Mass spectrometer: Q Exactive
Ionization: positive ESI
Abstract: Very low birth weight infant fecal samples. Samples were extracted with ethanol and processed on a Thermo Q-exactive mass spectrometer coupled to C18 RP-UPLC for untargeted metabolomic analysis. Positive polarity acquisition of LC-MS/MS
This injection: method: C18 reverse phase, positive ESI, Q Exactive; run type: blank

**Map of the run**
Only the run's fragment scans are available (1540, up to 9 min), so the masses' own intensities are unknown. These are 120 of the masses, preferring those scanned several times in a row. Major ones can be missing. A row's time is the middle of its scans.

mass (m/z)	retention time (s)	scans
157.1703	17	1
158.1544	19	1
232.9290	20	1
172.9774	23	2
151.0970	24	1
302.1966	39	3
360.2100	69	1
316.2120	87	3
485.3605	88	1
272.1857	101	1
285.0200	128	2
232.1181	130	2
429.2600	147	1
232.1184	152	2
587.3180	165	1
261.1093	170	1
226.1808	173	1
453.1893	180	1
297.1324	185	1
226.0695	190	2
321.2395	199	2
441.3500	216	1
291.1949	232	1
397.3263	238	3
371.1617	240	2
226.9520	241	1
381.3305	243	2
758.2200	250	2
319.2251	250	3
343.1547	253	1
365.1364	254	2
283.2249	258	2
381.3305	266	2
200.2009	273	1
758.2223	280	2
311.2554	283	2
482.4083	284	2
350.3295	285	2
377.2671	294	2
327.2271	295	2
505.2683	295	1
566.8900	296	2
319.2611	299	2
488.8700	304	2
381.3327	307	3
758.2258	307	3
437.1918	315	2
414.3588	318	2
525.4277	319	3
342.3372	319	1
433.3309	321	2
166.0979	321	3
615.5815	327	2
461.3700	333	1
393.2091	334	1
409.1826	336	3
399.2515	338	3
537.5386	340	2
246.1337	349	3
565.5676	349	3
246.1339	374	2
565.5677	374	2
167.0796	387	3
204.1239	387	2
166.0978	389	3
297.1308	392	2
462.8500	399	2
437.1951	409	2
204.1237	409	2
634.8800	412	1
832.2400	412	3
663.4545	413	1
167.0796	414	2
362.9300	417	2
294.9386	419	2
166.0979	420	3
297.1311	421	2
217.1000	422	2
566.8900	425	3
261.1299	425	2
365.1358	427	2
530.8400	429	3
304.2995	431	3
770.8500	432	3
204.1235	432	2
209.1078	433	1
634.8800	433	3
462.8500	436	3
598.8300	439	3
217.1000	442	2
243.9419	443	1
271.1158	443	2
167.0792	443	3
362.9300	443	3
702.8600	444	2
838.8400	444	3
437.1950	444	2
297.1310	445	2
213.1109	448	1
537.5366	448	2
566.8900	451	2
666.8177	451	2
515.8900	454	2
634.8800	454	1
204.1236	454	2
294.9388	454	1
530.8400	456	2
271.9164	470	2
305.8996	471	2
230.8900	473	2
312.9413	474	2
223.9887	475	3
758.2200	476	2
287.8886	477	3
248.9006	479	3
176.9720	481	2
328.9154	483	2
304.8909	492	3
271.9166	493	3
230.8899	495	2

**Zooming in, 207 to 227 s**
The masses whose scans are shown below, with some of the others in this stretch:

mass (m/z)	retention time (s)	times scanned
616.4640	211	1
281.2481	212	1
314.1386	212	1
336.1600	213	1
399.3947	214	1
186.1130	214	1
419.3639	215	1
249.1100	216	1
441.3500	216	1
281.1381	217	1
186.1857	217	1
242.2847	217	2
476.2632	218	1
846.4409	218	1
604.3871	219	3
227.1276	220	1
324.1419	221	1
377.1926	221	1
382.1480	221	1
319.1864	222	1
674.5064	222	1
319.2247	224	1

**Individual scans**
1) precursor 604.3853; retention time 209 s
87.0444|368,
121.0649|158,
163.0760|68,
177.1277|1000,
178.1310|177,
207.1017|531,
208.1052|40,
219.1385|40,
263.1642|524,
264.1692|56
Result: Likely Cc1cc(CCC(=O)OCCOCCOCCOC(=O)CCc2cc(C)c(O)c(C(C)(C)C)c2)cc(C(C)(C)C)c1O (C34H50O8, [M+NH4]+). Confidence 0.85. Class: Benzene and substituted derivatives.
Annotated peaks:
263.1642 C16H23O3+ (*CCOC(=O)CCc1cc(C)c(O)c(C(C)(C)C)c1)
219.1385 C14H19O2+ (*C(=O)CCc1cc(C)c(O)c(C(C)(C)C)c1)
207.1017 C12H15O3+
177.1277 C12H17O+ (*Cc1cc(C)c(O)c(C(C)(C)C)c1)
163.0760 C10H11O2+
121.0649 C8H9O+
87.0444 C4H7O2+
Chance of each structure for C34H50O8 [M+NH4]+:
Cc1cc(CCC(=O)OCCOCCOCCOC(=O)CCc2cc(C)c(O)c(C(C)(C)C)c2)cc(C(C)(C)C)c1O (0.85)
something else (0.15)

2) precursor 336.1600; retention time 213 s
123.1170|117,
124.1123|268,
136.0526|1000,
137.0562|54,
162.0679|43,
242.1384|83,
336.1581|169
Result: The ion is best explained as C21H22NO3+.
Annotated peaks:
336.1581 precursor
136.0526 C8H8O2+•
124.1123 C8H14N+
123.1170 C9H15+

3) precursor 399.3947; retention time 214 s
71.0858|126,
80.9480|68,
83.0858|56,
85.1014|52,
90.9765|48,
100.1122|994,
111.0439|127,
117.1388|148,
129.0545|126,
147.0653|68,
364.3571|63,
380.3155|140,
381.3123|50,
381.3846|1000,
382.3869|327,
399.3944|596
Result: C24H51N2O2+; most likely C24H50N2O2 as [M+H]+. No structure assigned. Confidence 0.98.
Annotated peaks:
399.3944 precursor
381.3846 C24H49N2O+ loss of H2O
364.3571 C24H46NO+ loss of H2O + NH3
117.1388 C6H17N2+
111.0439 C6H7O2+
100.1122 C6H14N+
85.1014 C6H13+
83.0858 C6H11+
71.0858 C5H11+

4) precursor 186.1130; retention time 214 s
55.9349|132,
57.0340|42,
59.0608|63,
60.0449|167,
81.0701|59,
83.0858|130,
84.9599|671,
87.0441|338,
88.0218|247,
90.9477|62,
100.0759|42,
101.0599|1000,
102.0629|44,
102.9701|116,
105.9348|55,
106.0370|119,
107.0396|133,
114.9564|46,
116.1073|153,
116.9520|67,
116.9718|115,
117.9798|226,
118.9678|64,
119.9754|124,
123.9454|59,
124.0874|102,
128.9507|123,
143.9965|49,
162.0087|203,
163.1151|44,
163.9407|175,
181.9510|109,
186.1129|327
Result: Ion formula probably C9H16NO3+. A better scan would help confirm this.

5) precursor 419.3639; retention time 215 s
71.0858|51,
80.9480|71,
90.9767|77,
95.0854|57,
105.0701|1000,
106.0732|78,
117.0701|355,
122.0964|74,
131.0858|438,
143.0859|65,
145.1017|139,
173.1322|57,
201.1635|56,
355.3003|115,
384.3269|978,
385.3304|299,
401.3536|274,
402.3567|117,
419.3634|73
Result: C26H47N2O2+; most likely C26H46N2O2 as [M+H]+. No structure assigned. Confidence 0.83.
Annotated peaks:
419.3634 precursor
401.3536 C26H45N2O+ loss of H2O
384.3269 C26H42NO+ loss of H2O + NH3
355.3003 C25H39O+
201.1635 C15H21+
173.1322 C13H17+
145.1017 C11H13+
143.0859 C11H11+
131.0858 C10H11+
122.0964 C8H12N+
117.0701 C9H9+
105.0701 C8H9+
95.0854 C7H11+
71.0858 C5H11+

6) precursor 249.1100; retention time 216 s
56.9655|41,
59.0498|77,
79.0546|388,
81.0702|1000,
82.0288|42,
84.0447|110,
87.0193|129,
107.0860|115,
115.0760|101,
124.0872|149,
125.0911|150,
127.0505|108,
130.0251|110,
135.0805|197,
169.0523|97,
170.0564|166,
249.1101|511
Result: Ion formula probably C12H18NaO4+. A better scan would help confirm this. Confidence 0.79.
Annotated peaks:
249.1101 precursor
135.0805 C9H11O+
115.0760 C6H11O2+
107.0860 C8H11+
81.0702 C6H9+
79.0546 C6H7+
59.0498 C3H7O+

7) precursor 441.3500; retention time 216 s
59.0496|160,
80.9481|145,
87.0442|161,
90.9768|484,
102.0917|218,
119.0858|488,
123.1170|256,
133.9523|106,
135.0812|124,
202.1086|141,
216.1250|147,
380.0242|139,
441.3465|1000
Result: Small ions: 135.0812 C9H11O+, 123.1170 C9H15+, 119.0858 C9H11+, 102.0917 C5H12NO+, 87.0442 C4H7O2+, 59.0496 C3H7O+.

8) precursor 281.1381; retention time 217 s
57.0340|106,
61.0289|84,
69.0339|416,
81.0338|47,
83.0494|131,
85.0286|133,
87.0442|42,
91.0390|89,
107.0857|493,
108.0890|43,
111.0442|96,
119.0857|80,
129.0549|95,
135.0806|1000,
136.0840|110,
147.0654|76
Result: The ion is C15H21O5+. Confidence 1.00.
Annotated peaks:
147.0654 C6H11O4+
135.0806 C9H11O+
129.0549 C6H9O3+
119.0857 C9H11+
111.0442 C6H7O2+
107.0857 C8H11+
91.0390 C3H7O3+
87.0442 C4H7O2+
85.0286 C4H5O2+
83.0494 C5H7O+
81.0338 C5H5O+
69.0339 C4H5O+
61.0289 C2H5O2+
57.0340 C3H5O+
Chance of each structure for C15H22O6 [M+H-H2O]+:
Cc1ccc(C2OC(CO)C(O)C(C(O)CO)O2)cc1C (0.27)
Cc1ccc(C2OCC(O)C(C(O)C(O)CO)O2)cc1C (0.09)
Cc1ccc(C2OCC(O)C(C(O)C(O)CO)O2)c(C)c1 (0.07)
something else (0.57)

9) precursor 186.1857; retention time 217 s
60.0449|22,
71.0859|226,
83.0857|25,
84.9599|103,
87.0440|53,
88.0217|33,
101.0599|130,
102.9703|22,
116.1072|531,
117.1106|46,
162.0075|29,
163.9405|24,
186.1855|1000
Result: C11H24NO+; most likely C11H23NO as [M+H]+. No structure assigned. Confidence 0.97.
Annotated peaks:
186.1855 precursor
116.1072 C6H14NO+ loss of C5H10
83.0857 C6H11+
71.0859 C5H11+
60.0449 C2H6NO+

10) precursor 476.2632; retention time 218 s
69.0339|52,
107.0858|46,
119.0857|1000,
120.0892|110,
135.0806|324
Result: Ion formula probably C26H38NO7+. A better scan would help confirm this. Confidence 0.61.
Annotated peaks:
135.0806 C9H11O+
119.0857 C9H11+
107.0858 C8H11+
69.0339 C4H5O+

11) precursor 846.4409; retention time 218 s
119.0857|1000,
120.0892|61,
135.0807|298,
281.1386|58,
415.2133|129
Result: Small ions: 135.0807 C9H11O+, 119.0857 C9H11+.

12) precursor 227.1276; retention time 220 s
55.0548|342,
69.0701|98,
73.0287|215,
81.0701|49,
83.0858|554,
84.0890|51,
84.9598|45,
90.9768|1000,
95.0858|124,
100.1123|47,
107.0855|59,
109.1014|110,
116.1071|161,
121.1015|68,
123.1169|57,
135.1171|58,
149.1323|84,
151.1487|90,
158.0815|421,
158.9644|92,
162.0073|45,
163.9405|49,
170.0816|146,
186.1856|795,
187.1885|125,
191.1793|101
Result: The ion is C12H19O4+. A better scan would help confirm this. Some main peaks are unassigned, so the spectrum may be mixed.

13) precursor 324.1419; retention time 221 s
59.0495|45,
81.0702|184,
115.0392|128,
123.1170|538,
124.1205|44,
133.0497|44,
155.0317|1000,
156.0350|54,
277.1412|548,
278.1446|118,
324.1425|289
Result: C14H23NNaO6+; most likely C14H23NO6 as [M+Na]+. No structure assigned. Confidence 0.97.
Annotated peaks:
324.1425 precursor
155.0317 C5H8NaO4+
133.0497 C5H9O4+
123.1170 C9H15+
115.0392 C5H7O3+
81.0702 C6H9+
59.0495 C3H7O+

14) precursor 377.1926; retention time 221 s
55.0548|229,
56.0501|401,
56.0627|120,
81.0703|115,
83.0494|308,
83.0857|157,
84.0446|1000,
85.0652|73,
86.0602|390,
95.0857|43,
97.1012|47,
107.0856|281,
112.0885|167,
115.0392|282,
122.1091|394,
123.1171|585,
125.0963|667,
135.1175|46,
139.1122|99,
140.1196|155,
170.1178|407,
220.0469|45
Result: Small ions: 139.1122 C9H15O+, 125.0963 C8H13O+, 123.1171 C9H15+, 115.0392 C5H7O3+, 107.0856 C8H11+, 86.0602 C4H8NO+, 85.0652 C5H9O+, 84.0446 C4H6NO+, 83.0857 C6H11+, 83.0494 C5H7O+, 81.0703 C6H9+, 56.0501 C3H6N+, 55.0548 C4H7+. Candidate ion formulas, none certain: C16H29N2O8+, score 0.32.

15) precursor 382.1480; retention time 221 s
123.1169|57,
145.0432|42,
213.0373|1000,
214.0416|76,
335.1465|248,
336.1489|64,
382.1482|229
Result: Ion formula probably C16H25NNaO8+. Confidence 0.64.
Annotated peaks:
382.1482 precursor
213.0373 C7H10NaO6+
123.1169 C9H15+

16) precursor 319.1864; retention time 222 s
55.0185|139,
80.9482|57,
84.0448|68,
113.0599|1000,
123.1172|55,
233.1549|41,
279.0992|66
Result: Comes out with scan 13, and together they fit one molecule, C14H23NO6, as [M+Na]+ there and [M+NH4]+ here. The ion is then C14H27N2O6+.
Annotated peaks:
123.1172 C9H15+
113.0599 C6H9O2+
84.0448 C4H6NO+
55.0185 C3H3O+

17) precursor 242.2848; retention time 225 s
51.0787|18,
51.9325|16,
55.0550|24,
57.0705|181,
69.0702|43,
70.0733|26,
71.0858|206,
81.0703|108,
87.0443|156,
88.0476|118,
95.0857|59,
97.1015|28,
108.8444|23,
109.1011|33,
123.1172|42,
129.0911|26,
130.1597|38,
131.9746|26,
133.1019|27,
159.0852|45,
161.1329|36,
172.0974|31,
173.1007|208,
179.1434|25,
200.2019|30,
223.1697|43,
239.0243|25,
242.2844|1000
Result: Ion formula probably C16H36N+.

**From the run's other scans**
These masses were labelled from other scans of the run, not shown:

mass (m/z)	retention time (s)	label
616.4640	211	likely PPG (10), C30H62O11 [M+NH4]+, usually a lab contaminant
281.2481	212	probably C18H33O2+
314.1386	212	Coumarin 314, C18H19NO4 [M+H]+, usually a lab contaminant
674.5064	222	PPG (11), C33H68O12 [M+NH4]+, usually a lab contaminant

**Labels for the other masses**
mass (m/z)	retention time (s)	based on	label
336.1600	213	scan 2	C21H22NO3+
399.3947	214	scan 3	probably C24H50N2O2 [M+H]+
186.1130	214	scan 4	tentatively C9H16NO3+
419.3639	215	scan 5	probably C26H46N2O2 [M+H]+
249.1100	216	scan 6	tentatively C12H18NaO4+
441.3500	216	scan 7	unlabelled
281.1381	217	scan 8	C15H21O5+
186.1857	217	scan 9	probably C11H23NO [M+H]+
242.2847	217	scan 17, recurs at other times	tentatively C16H36N+ (perhaps background, or a peak's tail)
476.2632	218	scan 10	tentatively C26H38NO7+
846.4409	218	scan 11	unlabelled
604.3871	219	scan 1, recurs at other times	likely Cc1cc(CCC(=O)OCCOCCOCCOC(=O)CCc2cc(C)c(O)c(C(C)(C)C)c2)cc(C(C)(C)C)c1O, C34H50O8 [M+NH4]+, usually a lab contaminant (perhaps background, or a peak's tail)
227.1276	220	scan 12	probably C12H19O4+ (the spectrum may be mixed)
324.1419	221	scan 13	probably C14H23NO6 [M+Na]+
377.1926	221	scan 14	unlabelled
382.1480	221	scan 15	tentatively C16H25NNaO8+
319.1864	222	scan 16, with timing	probably [M+NH4]+ of the molecule that gives 324.1419 (C14H23NO6)
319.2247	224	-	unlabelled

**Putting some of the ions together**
- At 221 s, 2 masses probably come from one molecule, C14H23NO6: 324.1419 [M+Na]+ and 319.1864 [M+NH4]+.